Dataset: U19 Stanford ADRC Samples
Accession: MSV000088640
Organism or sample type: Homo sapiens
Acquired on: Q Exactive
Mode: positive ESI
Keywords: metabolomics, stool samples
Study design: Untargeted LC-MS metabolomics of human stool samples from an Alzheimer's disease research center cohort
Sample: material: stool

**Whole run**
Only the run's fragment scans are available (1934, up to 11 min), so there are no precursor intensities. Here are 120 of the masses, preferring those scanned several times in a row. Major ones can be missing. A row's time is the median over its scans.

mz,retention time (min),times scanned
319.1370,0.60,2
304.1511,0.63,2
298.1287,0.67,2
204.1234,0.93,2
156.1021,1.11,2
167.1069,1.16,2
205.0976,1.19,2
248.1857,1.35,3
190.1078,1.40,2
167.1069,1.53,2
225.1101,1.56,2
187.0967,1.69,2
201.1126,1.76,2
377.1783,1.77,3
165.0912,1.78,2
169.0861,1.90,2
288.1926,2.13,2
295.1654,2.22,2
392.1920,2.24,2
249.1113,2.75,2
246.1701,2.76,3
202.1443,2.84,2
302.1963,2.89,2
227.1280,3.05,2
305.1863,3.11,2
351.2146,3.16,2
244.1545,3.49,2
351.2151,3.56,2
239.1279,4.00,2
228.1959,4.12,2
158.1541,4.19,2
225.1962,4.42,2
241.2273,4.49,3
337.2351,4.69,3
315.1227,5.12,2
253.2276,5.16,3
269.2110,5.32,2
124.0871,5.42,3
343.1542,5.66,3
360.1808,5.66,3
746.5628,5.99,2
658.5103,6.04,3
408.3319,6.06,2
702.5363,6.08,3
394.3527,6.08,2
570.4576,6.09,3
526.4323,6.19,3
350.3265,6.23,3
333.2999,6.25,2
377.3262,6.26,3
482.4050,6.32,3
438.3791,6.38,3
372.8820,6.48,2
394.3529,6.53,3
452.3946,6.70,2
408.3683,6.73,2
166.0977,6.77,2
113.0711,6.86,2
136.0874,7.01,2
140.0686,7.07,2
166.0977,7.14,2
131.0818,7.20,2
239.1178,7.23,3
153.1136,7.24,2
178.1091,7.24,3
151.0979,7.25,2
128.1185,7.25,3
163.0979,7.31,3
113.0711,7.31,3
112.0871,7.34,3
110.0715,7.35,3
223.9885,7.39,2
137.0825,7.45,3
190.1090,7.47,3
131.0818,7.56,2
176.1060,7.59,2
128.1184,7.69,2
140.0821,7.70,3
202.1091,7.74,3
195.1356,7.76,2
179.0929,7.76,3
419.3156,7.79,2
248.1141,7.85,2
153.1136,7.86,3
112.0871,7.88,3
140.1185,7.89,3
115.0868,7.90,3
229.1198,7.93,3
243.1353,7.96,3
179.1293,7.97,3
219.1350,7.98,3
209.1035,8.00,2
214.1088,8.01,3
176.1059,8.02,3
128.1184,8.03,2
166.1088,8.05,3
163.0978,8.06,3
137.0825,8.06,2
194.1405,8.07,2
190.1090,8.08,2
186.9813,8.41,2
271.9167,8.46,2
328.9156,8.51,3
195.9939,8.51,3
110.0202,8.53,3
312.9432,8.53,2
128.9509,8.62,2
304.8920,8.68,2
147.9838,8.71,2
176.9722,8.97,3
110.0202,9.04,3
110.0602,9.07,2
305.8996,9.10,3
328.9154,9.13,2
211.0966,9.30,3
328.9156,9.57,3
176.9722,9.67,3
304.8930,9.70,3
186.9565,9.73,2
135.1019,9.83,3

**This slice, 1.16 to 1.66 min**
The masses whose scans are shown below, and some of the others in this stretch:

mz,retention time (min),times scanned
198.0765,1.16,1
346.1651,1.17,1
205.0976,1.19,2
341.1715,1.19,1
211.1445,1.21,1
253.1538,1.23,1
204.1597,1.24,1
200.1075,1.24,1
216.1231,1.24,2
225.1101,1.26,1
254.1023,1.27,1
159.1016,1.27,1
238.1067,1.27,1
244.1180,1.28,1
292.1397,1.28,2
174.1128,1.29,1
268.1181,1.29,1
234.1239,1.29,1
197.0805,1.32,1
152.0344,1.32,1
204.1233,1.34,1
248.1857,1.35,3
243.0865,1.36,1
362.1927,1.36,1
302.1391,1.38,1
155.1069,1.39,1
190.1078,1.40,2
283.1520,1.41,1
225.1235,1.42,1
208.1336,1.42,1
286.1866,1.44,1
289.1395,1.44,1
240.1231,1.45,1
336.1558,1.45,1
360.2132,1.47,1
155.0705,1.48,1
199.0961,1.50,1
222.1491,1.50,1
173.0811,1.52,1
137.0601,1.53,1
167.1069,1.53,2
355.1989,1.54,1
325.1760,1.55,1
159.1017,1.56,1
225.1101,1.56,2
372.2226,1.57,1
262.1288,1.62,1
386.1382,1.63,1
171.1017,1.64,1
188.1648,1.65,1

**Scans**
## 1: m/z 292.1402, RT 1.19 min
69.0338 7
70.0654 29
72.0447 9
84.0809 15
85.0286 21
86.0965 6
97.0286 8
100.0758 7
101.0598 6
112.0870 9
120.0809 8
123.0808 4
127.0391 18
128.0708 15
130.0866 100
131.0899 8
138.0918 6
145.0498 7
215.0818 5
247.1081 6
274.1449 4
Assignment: Ion C12H22NO7+, likely [M+H]+ of C12H21NO7; structure open. (p = 0.84).
Annotated peaks: 69.0338 C4H5O+; 70.0654 C4H8N+; 72.0447 C3H6NO+; 84.0809 C5H10N+; 85.0286 C4H5O2+; 86.0965 C5H12N+; 97.0286 C5H5O2+ (loss of C7H17NO5); 100.0758 C5H10NO+ (loss of C7H12O6); 101.0598 C5H9O2+ (loss of C7H13NO5); 120.0809 C8H10N+; 123.0808 C8H11O+ (loss of C4H11NO6); 127.0391 C6H7O3+ (loss of C6H15NO4); 128.0708 C6H10NO2+ (loss of C6H12O5); 130.0866 C6H12NO2+ (loss of C6H10O5); 138.0918 C8H12NO+ (loss of C4H10O6); 145.0498 C6H9O4+ (loss of C6H13NO3)

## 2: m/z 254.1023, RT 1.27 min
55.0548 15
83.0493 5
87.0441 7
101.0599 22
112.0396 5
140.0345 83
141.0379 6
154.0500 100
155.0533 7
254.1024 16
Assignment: The ion is C12H16NO5+. (p = 0.99).
Annotated peaks: 55.0548 C4H7+ (loss of C8H9NO5); 83.0493 C5H7O+ (loss of C7H9NO4); 87.0441 C4H7O2+ (loss of C8H9NO3); 101.0599 C5H9O2+ (loss of C7H7NO3); 112.0396 C5H6NO2+ (loss of C7H10O3); 140.0345 C6H6NO3+ (loss of C6H10O2); 154.0500 C7H8NO3+ (loss of C5H8O2); 254.1024 C12H16NO5+ precursor

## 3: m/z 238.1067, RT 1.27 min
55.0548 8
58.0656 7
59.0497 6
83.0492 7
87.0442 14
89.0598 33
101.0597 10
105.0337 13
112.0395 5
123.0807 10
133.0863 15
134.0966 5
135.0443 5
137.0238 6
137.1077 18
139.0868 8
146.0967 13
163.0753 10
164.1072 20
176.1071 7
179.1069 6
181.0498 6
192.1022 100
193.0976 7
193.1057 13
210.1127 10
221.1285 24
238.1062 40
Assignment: Ion C12H16NO4+, likely [M+H]+ of C12H15NO4; structure open. (p = 0.94).
Annotated peaks: 55.0548 C4H7+ (loss of C8H9NO4); 58.0656 C3H8N+ (loss of C9H8O4); 59.0497 C3H7O+ (loss of C9H9NO3); 83.0492 C5H7O+ (loss of C7H9NO3); 87.0442 C4H7O2+ (loss of C8H9NO2); 89.0598 C4H9O2+ (loss of C8H7NO2); 101.0597 C5H9O2+ (loss of C7H7NO2); 105.0337 C7H5O+ (loss of C5H11NO3); 112.0395 C5H6NO2+ (loss of C7H10O2); 123.0807 C8H11O+ (loss of C4H5NO3); 133.0863 C6H13O3+ (loss of C6H3NO); 134.0966 C9H12N+ (loss of C3H4O4); 135.0443 C8H7O2+ (loss of C4H9NO2); 137.0238 C7H5O3+ (loss of C5H11NO); 146.0967 C10H12N+ (loss of C2H4O4); 163.0753 C10H11O2+ (loss of C2H5NO2); 164.1072 C10H14NO+ (loss of C2H2O3); 176.1071 C11H14NO+ (loss of CH2O3); 179.1069 C11H15O2+ (loss of CHNO2); 181.0498 C9H9O4+ (loss of C3H7N); 192.1022 C11H14NO2+ (loss of CH2O2); 210.1127 C11H16NO3+ (loss of CO); 238.1062 C12H16NO4+ precursor

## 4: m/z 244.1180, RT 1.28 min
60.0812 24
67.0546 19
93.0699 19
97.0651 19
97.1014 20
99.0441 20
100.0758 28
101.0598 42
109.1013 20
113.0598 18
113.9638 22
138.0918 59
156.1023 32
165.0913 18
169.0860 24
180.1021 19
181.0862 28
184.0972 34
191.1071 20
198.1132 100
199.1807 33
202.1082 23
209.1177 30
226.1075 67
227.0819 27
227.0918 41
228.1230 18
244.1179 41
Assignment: Ion C11H18NO5+, likely [M+H]+ of C11H17NO5; structure open. (p = 0.84).
Annotated peaks: 60.0812 C3H10N+ (loss of C8H8O5); 67.0546 C5H7+ (loss of C6H11NO5); 93.0699 C7H9+ (loss of C4H9NO5); 97.0651 C6H9O+ (loss of C5H9NO4); 97.1014 C7H13+ (loss of C4H5NO5); 99.0441 C5H7O2+ (loss of C6H11NO3); 100.0758 C5H10NO+ (loss of C6H8O4); 101.0598 C5H9O2+ (loss of C6H9NO3); 109.1013 C8H13+ (loss of C3H5NO5); 113.0598 C6H9O2+ (loss of C5H9NO3); 138.0918 C8H12NO+ (loss of C3H6O4); 156.1023 C8H14NO2+ (loss of C3H4O3); 165.0913 C10H13O2+ (loss of CH5NO3); 169.0860 C9H13O3+ (loss of C2H5NO2); 180.1021 C10H14NO2+ (loss of CH2O2 + H2O); 181.0862 C10H13O3+ (loss of CH5NO2); 184.0972 C9H14NO3+ (loss of C2H4O2); 198.1132 C10H16NO3+ (loss of CH2O2); 202.1082 C9H16NO4+ (loss of C2H2O); 226.1075 C11H16NO4+ (loss of H2O); 227.0918 C11H15O5+ (loss of NH3); 244.1179 C11H18NO5+ precursor

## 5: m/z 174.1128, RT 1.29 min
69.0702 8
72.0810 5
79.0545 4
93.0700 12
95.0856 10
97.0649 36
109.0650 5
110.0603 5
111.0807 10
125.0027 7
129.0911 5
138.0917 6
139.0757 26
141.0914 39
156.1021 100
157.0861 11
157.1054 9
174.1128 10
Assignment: The ion is C8H16NO3+. (p = 0.94).
Annotated peaks: 69.0702 C5H9+ (loss of C3H7NO3); 72.0810 C4H10N+ (loss of C4H6O3); 79.0545 C6H7+; 93.0700 C7H9+; 95.0856 C7H11+ (loss of CH5NO3); 97.0649 C6H9O+ (loss of C2H7NO2); 109.0650 C7H9O+; 110.0603 C6H8NO+; 111.0807 C7H11O+ (loss of CH5NO2); 129.0911 C7H13O2+ (loss of CH3NO); 138.0917 C8H12NO+ (loss of 2 H2O); 139.0757 C8H11O2+ (loss of H2O + NH3); 156.1021 C8H14NO2+ (loss of H2O); 157.0861 C8H13O3+ (loss of NH3); 174.1128 C8H16NO3+ precursor

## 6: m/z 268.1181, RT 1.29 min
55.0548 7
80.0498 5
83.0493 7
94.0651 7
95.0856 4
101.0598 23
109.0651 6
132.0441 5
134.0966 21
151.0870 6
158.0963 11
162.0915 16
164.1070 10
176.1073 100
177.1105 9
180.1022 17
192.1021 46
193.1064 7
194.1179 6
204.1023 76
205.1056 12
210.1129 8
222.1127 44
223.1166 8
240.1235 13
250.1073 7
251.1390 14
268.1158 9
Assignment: The ion is C13H18NO5+. (p = 0.99).
Annotated peaks: 55.0548 C4H7+; 80.0498 C5H6N+ (loss of C8H12O5); 83.0493 C5H7O+ (loss of C8H11NO4); 94.0651 C6H8N+ (loss of C7H10O5); 95.0856 C7H11+ (loss of C6H7NO5); 101.0598 C5H9O2+ (loss of C8H9NO3); 109.0651 C7H9O+ (loss of C6H9NO4); 132.0441 C8H6NO+ (loss of C5H12O4); 134.0966 C9H12N+ (loss of C4H6O5); 158.0963 C11H12N+ (loss of C2H6O5); 162.0915 C10H12NO+ (loss of C3H6O4); 164.1070 C10H14NO+ (loss of C3H4O4); 176.1073 C11H14NO+ (loss of C2H4O4); 180.1022 C10H14NO2+ (loss of C3H4O3); 192.1021 C11H14NO2+ (loss of C2H4O3); 194.1179 C11H16NO2+ (loss of C2H2O3); 204.1023 C12H14NO2+ (loss of CH2O2 + H2O); 210.1129 C11H16NO3+ (loss of C2H2O2); 222.1127 C12H16NO3+ (loss of CH2O2); 240.1235 C12H18NO4+ (loss of CO); 250.1073 C13H16NO4+ (loss of H2O); 268.1158 C13H18NO5+ precursor

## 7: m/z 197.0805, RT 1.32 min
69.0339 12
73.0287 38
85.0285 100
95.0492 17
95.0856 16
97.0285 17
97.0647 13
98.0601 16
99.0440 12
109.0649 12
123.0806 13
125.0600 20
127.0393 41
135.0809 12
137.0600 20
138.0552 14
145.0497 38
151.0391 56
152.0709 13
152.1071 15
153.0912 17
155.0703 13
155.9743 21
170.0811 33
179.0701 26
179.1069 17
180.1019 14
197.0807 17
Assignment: Neutral losses: H2O to 179.0701, CO2 to 153.0912, C2H6O to 151.0391, C2H4O2 to 137.0600. Low-mass fragments fit 155.0703 C8H11O3+, 152.0709 C8H10NO2+, 145.0497 C6H9O4+, 138.0552 C7H8NO2+, 137.0600 C8H9O2+, 135.0809 C9H11O+, 127.0393 C6H7O3+, 125.0600 C7H9O2+, 123.0806 C8H11O+, 109.0649 C7H9O+, 99.0440 C5H7O2+, 97.0647 C6H9O+, 97.0285 C5H5O2+, 95.0856 C7H11+, 95.0492 C6H7O+, 85.0285 C4H5O2+, 73.0287 C3H5O2+, 69.0339 C4H5O+.

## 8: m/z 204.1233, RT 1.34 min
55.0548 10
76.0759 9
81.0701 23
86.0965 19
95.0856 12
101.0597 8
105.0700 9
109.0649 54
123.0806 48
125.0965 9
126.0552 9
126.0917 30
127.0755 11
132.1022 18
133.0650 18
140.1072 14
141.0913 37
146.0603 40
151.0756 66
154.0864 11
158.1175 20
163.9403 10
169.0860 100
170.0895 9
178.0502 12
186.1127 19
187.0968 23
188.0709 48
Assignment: The ion is C9H18NO4+. (p = 1.00).
Annotated peaks: 55.0548 C4H7+ (loss of C5H11NO4); 81.0701 C6H9+ (loss of C3H9NO4); 95.0856 C7H11+ (loss of C2H7NO4); 101.0597 C5H9O2+ (loss of C4H9NO2); 105.0700 C8H9+; 109.0649 C7H9O+; 123.0806 C8H11O+; 125.0965 C8H13O+ (loss of CH5NO3); 127.0755 C7H11O2+ (loss of C2H7NO2); 133.0650 C9H9O+; 141.0913 C8H13O2+ (loss of CH5NO2); 151.0756 C9H11O2+ (loss of 2 H2O + NH3); 154.0864 C8H12NO2+; 158.1175 C8H16NO2+ (loss of CH2O2); 169.0860 C9H13O3+ (loss of H2O + NH3); 186.1127 C9H16NO3+ (loss of H2O); 187.0968 C9H15O4+ (loss of NH3)

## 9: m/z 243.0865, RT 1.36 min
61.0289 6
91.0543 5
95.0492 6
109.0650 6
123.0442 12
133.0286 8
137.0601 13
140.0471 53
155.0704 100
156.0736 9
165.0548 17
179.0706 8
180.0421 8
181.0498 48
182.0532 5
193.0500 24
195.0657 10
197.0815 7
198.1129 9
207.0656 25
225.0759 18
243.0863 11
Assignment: Ion C11H15O6+, likely [M+H]+ of C11H14O6; structure open. (p = 0.98). Likely class: Organooxygen compounds.
Annotated peaks: 61.0289 C2H5O2+ (loss of C9H10O4); 91.0543 C7H7+ (loss of C4H8O6); 95.0492 C6H7O+ (loss of C5H8O5); 109.0650 C7H9O+ (loss of C4H6O5); 123.0442 C7H7O2+ (loss of C4H8O4); 133.0286 C8H5O2+; 137.0601 C8H9O2+ (loss of C3H6O4); 140.0471 C7H8O3+•; 155.0704 C8H11O3+ (loss of C3H4O3); 165.0548 C9H9O3+ (loss of C2H6O3); 179.0706 C10H11O3+ (loss of CH2O2 + H2O); 181.0498 C9H9O4+ (loss of C2H6O2); 193.0500 C10H9O4+; 195.0657 C10H11O4+ (loss of CH4O2); 197.0815 C10H13O4+ (loss of CH2O2); 207.0656 C11H11O4+ (loss of 2 H2O); 225.0759 C11H13O5+ (loss of H2O); 243.0863 C11H15O6+ precursor
Chance of each structure for C11H14O6 [M+H]+: 2,3-dihydroxy-1-(4-hydroxy-3,5-dimethoxyphenyl)propan-1-one, COc1cc(C(=O)C(O)CO)cc(OC)c1O (48%); methyl 2-hydroxy-2-(4-hydroxy-3,5-dimethoxyphenyl)acetate, COC(=O)C(O)c1cc(OC)c(O)c(OC)c1 (4%); other (48%)

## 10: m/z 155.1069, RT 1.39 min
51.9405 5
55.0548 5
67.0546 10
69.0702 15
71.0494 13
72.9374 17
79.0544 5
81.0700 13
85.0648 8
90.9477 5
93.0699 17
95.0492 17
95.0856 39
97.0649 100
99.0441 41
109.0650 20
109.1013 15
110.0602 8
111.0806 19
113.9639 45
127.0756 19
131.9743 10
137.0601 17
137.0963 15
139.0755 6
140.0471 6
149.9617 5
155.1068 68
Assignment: Ion C9H15O2+, likely [M+H]+ of C9H14O2; structure open. (p = 0.97).
Annotated peaks: 55.0548 C4H7+ (loss of C5H8O2); 67.0546 C5H7+ (loss of C4H8O2); 69.0702 C5H9+ (loss of C4H6O2); 71.0494 C4H7O+ (loss of C5H8O); 79.0544 C6H7+ (loss of C3H8O2); 81.0700 C6H9+ (loss of C3H6O2); 85.0648 C5H9O+ (loss of C4H6O); 93.0699 C7H9+ (loss of C2H6O2); 95.0492 C6H7O+ (loss of C3H8O); 95.0856 C7H11+ (loss of C2H4O2); 97.0649 C6H9O+ (loss of C3H6O); 99.0441 C5H7O2+ (loss of C4H8); 109.0650 C7H9O+ (loss of C2H6O); 109.1013 C8H13+ (loss of CH2O2); 111.0806 C7H11O+ (loss of C2H4O); 127.0756 C7H11O2+ (loss of C2H4); 137.0963 C9H13O+ (loss of H2O); 139.0755 C8H11O2+ (loss of CH4); 155.1068 C9H15O2+ precursor

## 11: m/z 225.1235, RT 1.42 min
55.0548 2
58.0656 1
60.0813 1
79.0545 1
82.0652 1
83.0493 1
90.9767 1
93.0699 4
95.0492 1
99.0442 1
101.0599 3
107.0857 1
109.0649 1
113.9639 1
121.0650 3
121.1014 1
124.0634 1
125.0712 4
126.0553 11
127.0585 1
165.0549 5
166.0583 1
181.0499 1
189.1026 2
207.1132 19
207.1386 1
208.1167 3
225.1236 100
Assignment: Ion C11H17N2O3+, likely [M+H]+ of C11H16N2O3; structure open. (p = 0.98).
Annotated peaks: 55.0548 C4H7+ (loss of C7H10N2O3); 58.0656 C3H8N+ (loss of C8H9NO3); 60.0813 C3H10N+ (loss of C8H7NO3); 79.0545 C6H7+ (loss of C5H10N2O3); 82.0652 C5H8N+ (loss of C6H9NO3); 83.0493 C5H7O+ (loss of C6H10N2O2); 93.0699 C7H9+ (loss of C4H8N2O3); 95.0492 C6H7O+ (loss of C5H10N2O2); 99.0442 C5H7O2+ (loss of C6H10N2O); 101.0599 C5H9O2+ (loss of C6H8N2O); 107.0857 C8H11+ (loss of C3H6N2O3); 109.0649 C7H9O+ (loss of C4H8N2O2); 121.0650 C8H9O+ (loss of C3H8N2O2); 121.1014 C9H13+ (loss of C2H4N2O3); 125.0712 C6H9N2O+ (loss of C5H8O2); 126.0553 C6H8NO2+ (loss of C5H9NO); 165.0549 C9H9O3+ (loss of C2H8N2); 189.1026 C11H13N2O+ (loss of 2 H2O); 207.1132 C11H15N2O2+ (loss of H2O); 225.1236 C11H17N2O3+ precursor

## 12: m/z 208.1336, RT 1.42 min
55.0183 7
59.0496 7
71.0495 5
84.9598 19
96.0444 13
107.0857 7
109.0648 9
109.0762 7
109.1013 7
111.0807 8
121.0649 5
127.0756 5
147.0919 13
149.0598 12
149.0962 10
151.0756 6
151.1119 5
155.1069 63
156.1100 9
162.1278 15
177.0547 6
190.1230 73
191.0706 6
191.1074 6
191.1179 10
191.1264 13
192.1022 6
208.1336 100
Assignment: Best ion formula, uncertain: C12H18NO2+. (p = 0.82).
Annotated peaks: 55.0183 C3H3O+ (loss of C9H15NO); 59.0496 C3H7O+ (loss of C9H11NO); 71.0495 C4H7O+ (loss of C8H11NO); 96.0444 C5H6NO+ (loss of C7H12O); 107.0857 C8H11+ (loss of C4H7NO2); 109.0648 C7H9O+ (loss of C5H9NO); 109.1013 C8H13+ (loss of C4H5NO2); 111.0807 C7H11O+ (loss of C5H7NO); 121.0649 C8H9O+ (loss of C4H9NO); 127.0756 C7H11O2+ (loss of C5H7N); 149.0598 C9H9O2+ (loss of C3H9N); 149.0962 C10H13O+ (loss of C2H5NO); 151.0756 C9H11O2+ (loss of C3H7N); 151.1119 C10H15O+ (loss of C2H3NO); 155.1069 C9H15O2+ (loss of C3H3N); 162.1278 C11H16N+ (loss of CH2O2); 190.1230 C12H16NO+ (loss of H2O); 191.1074 C12H15O2+ (loss of NH3); 192.1022 C11H14NO2+ (loss of CH4); 208.1336 C12H18NO2+ precursor

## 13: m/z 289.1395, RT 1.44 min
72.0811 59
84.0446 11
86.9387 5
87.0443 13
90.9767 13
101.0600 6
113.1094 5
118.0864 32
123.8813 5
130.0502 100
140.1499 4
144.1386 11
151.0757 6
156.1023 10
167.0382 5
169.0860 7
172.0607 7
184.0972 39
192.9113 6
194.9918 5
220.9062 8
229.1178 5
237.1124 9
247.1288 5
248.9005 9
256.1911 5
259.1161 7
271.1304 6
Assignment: Ion C12H21N2O6+, likely [M+H]+ of C12H20N2O6; structure open. (p = 0.95). Likely class: Carboxylic acids and derivatives.
Annotated peaks: 72.0811 C4H10N+; 84.0446 C4H6NO+; 87.0443 C4H7O2+; 101.0600 C5H9O2+ (loss of C7H12N2O4); 118.0864 C5H12NO2+ (loss of C7H9NO4); 130.0502 C5H8NO3+ (loss of C7H13NO3); 144.1386 C8H18NO+ (loss of C4H3NO5); 151.0757 C9H11O2+ (loss of C3H10N2O4); 156.1023 C8H14NO2+ (loss of C4H7NO4); 169.0860 C9H13O3+ (loss of C3H8N2O3); 172.0607 C7H10NO4+ (loss of C5H11NO2); 184.0972 C9H14NO3+ (loss of C3H7NO3); 229.1178 C10H17N2O4+ (loss of C2H4O2); 247.1288 C10H19N2O5+ (loss of C2H2O)
Chance of each structure for C12H20N2O6 [M+H]+: CC(=O)NC(CCC(=O)NC(C(=O)O)C(C)C)C(=O)O (in silico) (22%); other (78%)

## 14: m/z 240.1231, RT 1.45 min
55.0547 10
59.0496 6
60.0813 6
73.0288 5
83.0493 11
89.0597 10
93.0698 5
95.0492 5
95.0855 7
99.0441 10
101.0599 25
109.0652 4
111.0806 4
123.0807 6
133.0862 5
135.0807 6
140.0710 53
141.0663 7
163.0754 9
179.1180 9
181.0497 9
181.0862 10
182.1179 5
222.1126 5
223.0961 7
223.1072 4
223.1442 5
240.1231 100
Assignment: The ion is C12H18NO4+. (p = 0.94).
Annotated peaks: 55.0547 C4H7+ (loss of C8H11NO4); 59.0496 C3H7O+ (loss of C9H11NO3); 60.0813 C3H10N+ (loss of C9H8O4); 73.0288 C3H5O2+ (loss of C9H13NO2); 83.0493 C5H7O+ (loss of C7H11NO3); 89.0597 C4H9O2+ (loss of C8H9NO2); 93.0698 C7H9+ (loss of C5H9NO4); 95.0492 C6H7O+ (loss of C6H11NO3); 95.0855 C7H11+ (loss of C5H7NO4); 99.0441 C5H7O2+ (loss of C7H11NO2); 101.0599 C5H9O2+ (loss of C7H9NO2); 109.0652 C7H9O+ (loss of C5H9NO3); 111.0806 C7H11O+ (loss of C5H7NO3); 123.0807 C8H11O+ (loss of C4H7NO3); 133.0862 C6H13O3+ (loss of C6H5NO); 135.0807 C9H11O+ (loss of C3H7NO3); 140.0710 C7H10NO2+ (loss of C5H8O2); 163.0754 C10H11O2+ (loss of C2H7NO2); 181.0497 C9H9O4+ (loss of C3H9N); 181.0862 C10H13O3+ (loss of C2H5NO); 182.1179 C10H16NO2+ (loss of C2H2O2); 222.1126 C12H16NO3+ (loss of H2O); 223.0961 C12H15O4+ (loss of NH3); 240.1231 C12H18NO4+ precursor

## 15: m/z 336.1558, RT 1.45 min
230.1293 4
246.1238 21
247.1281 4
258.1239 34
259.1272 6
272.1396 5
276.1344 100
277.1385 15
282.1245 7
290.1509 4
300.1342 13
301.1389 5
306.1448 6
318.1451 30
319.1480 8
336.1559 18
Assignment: Ion C16H22N3O5+, likely [M+H]+ of C16H21N3O5; structure open. (p = 0.95).
Annotated peaks: 230.1293 C13H16N3O+ (loss of C3H6O4); 246.1238 C13H16N3O2+ (loss of C3H6O3); 258.1239 C14H16N3O2+ (loss of C2H6O3); 272.1396 C15H18N3O2+ (loss of CH2O2 + H2O); 276.1344 C14H18N3O3+ (loss of C2H4O2); 282.1245 C16H16N3O2+ (loss of 3 H2O); 290.1509 C15H20N3O3+ (loss of CH2O2); 300.1342 C16H18N3O3+ (loss of 2 H2O); 306.1448 C15H20N3O4+ (loss of CH2O); 318.1451 C16H20N3O4+ (loss of H2O); 336.1559 C16H22N3O5+ precursor

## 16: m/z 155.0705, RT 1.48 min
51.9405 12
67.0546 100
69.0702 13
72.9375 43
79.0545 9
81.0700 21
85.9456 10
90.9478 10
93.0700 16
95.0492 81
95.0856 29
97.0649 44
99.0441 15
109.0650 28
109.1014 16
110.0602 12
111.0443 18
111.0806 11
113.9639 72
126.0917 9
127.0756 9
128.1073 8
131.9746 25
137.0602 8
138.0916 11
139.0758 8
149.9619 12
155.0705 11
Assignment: The ion is C8H11O3+. (p = 1.00).
Annotated peaks: 67.0546 C5H7+ (loss of C3H4O3); 69.0702 C5H9+ (loss of C3H2O3); 79.0545 C6H7+ (loss of C2H4O3); 81.0700 C6H9+ (loss of C2H2O3); 93.0700 C7H9+ (loss of CH2O3); 95.0492 C6H7O+ (loss of C2H4O2); 97.0649 C6H9O+ (loss of C2H2O2); 99.0441 C5H7O2+ (loss of C3H4O); 109.0650 C7H9O+ (loss of CH2O2); 111.0443 C6H7O2+ (loss of C2H4O); 111.0806 C7H11O+ (loss of CO2); 127.0756 C7H11O2+ (loss of CO); 137.0602 C8H9O2+ (loss of H2O); 155.0705 C8H11O3+ precursor

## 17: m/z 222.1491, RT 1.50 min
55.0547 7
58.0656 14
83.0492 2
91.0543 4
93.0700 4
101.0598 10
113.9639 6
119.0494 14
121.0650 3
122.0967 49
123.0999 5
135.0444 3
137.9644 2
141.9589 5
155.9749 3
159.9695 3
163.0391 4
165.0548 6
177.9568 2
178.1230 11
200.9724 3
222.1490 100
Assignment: The ion is C13H20NO2+. (p = 0.93).
Annotated peaks: 55.0547 C4H7+ (loss of C9H13NO2); 58.0656 C3H8N+ (loss of C10H12O2); 83.0492 C5H7O+ (loss of C8H13NO); 91.0543 C7H7+ (loss of C6H13NO2); 93.0700 C7H9+ (loss of C6H11NO2); 101.0598 C5H9O2+ (loss of C8H11N); 119.0494 C8H7O+ (loss of C5H13NO); 121.0650 C8H9O+ (loss of C5H11NO); 122.0967 C8H12N+ (loss of C5H8O2); 135.0444 C8H7O2+ (loss of C5H13N); 178.1230 C11H16NO+ (loss of C2H4O); 222.1490 C13H20NO2+ precursor

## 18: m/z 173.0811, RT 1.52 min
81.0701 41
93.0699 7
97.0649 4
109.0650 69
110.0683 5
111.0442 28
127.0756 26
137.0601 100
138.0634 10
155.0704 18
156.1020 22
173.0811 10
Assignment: The ion is C8H13O4+. (p = 1.00).
Annotated peaks: 81.0701 C6H9+ (loss of C2H4O4); 93.0699 C7H9+ (loss of CH4O4); 97.0649 C6H9O+ (loss of C2H4O3); 109.0650 C7H9O+ (loss of CH2O2 + H2O); 111.0442 C6H7O2+ (loss of C2H6O2); 127.0756 C7H11O2+ (loss of CH2O2); 137.0601 C8H9O2+ (loss of 2 H2O); 155.0704 C8H11O3+ (loss of H2O); 173.0811 C8H13O4+ precursor

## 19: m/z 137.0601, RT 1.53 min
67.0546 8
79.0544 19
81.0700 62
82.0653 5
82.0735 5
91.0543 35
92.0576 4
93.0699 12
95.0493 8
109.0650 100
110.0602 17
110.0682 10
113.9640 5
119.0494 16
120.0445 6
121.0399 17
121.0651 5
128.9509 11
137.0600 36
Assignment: The ion is C8H9O2+. (p = 1.00).
Annotated peaks: 67.0546 C5H7+ (loss of C3H2O2); 79.0544 C6H7+ (loss of C2H2O2); 81.0700 C6H9+ (loss of C2O2); 91.0543 C7H7+ (loss of CH2O2); 93.0699 C7H9+ (loss of CO2); 95.0493 C6H7O+ (loss of C2H2O); 109.0650 C7H9O+ (loss of CO); 119.0494 C8H7O+ (loss of H2O); 137.0600 C8H9O2+ precursor

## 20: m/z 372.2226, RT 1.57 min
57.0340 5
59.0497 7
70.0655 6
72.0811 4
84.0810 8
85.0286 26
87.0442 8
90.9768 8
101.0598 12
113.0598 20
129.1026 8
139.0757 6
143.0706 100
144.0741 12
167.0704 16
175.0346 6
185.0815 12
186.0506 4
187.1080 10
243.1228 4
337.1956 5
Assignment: Best ion formula, uncertain: C15H34NO9+. (p = 0.64).
Annotated peaks: 57.0340 C3H5O+; 59.0497 C3H7O+; 85.0286 C4H5O2+; 87.0442 C4H7O2+; 101.0598 C5H9O2+; 113.0598 C6H9O2+; 139.0757 C8H11O2+; 143.0706 C7H11O3+; 167.0704 C9H11O3+; 185.0815 C9H13O4+; 243.1228 C12H19O5+
Chance of each structure for C15H30O9 [M+NH4]+: CC(O)COCC1OC(O)C(OCC(C)O)C(OCC(C)O)C1O (14%); other (86%)

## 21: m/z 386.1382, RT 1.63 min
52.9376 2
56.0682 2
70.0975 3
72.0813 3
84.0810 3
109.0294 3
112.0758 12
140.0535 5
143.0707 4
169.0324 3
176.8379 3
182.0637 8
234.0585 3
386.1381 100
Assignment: Best ion formula, uncertain: C16H24N3O6S+. Another ion of the same compound would help confirm this. (p = 0.58).
Annotated peaks: 72.0813 C4H10N+; 84.0810 C5H10N+; 109.0294 C6H5O2+; 112.0758 C6H10NO+; 140.0535 C7H10NS+; 143.0707 C7H11O3+; 169.0324 C8H9O2S+; 182.0637 C9H12NOS+; 234.0585 C12H12NO2S+ (loss of C4H12N2O4); 386.1381 C16H24N3O6S+ precursor

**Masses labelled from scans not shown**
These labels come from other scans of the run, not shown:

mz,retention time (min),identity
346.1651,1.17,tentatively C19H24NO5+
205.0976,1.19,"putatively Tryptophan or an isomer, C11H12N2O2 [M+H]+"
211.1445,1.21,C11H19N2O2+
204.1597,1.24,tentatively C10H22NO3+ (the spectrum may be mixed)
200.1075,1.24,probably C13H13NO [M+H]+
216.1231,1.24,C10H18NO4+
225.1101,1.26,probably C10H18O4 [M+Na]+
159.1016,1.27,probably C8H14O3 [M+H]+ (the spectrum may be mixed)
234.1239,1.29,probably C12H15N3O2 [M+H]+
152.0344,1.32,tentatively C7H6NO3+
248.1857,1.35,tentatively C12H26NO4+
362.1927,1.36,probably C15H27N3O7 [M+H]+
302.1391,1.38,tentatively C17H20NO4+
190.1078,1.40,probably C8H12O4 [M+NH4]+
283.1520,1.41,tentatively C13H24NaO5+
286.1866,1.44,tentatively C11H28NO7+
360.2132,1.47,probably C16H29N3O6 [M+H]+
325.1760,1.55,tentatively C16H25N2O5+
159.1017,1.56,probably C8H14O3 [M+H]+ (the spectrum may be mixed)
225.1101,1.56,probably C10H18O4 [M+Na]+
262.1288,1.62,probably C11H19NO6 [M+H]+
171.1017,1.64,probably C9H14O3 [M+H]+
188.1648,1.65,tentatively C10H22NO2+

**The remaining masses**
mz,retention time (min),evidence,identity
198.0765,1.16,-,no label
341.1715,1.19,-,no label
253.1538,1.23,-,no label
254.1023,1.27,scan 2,C12H16NO5+
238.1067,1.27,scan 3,probably C12H15NO4 [M+H]+
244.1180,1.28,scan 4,probably C11H17NO5 [M+H]+
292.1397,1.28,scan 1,probably C12H21NO7 [M+H]+
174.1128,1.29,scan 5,C8H16NO3+
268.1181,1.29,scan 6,C13H18NO5+
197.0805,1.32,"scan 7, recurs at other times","no label (perhaps background, or a peak's tail)"
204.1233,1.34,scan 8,C9H18NO4+
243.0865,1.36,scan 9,probably C11H14O6 [M+H]+
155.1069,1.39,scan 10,probably C9H14O2 [M+H]+
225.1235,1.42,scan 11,probably C11H16N2O3 [M+H]+
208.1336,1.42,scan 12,tentatively C12H18NO2+
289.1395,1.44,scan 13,probably C12H20N2O6 [M+H]+
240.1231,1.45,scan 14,C12H18NO4+
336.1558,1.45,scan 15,probably C16H21N3O5 [M+H]+
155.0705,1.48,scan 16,C8H11O3+
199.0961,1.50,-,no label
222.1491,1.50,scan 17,C13H20NO2+
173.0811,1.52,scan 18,C8H13O4+
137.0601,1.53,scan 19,C8H9O2+
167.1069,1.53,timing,probably [M+H-2H2O]+ of the molecule that gives 225.1101 (C10H18O4)
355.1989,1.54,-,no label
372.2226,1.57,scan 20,tentatively C15H34NO9+
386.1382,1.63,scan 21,tentatively C16H24N3O6S+

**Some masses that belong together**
- At 1.56 min, 2 masses probably come from one molecule, C10H18O4: 225.1101 [M+Na]+ and 167.1069 [M+H-2H2O]+.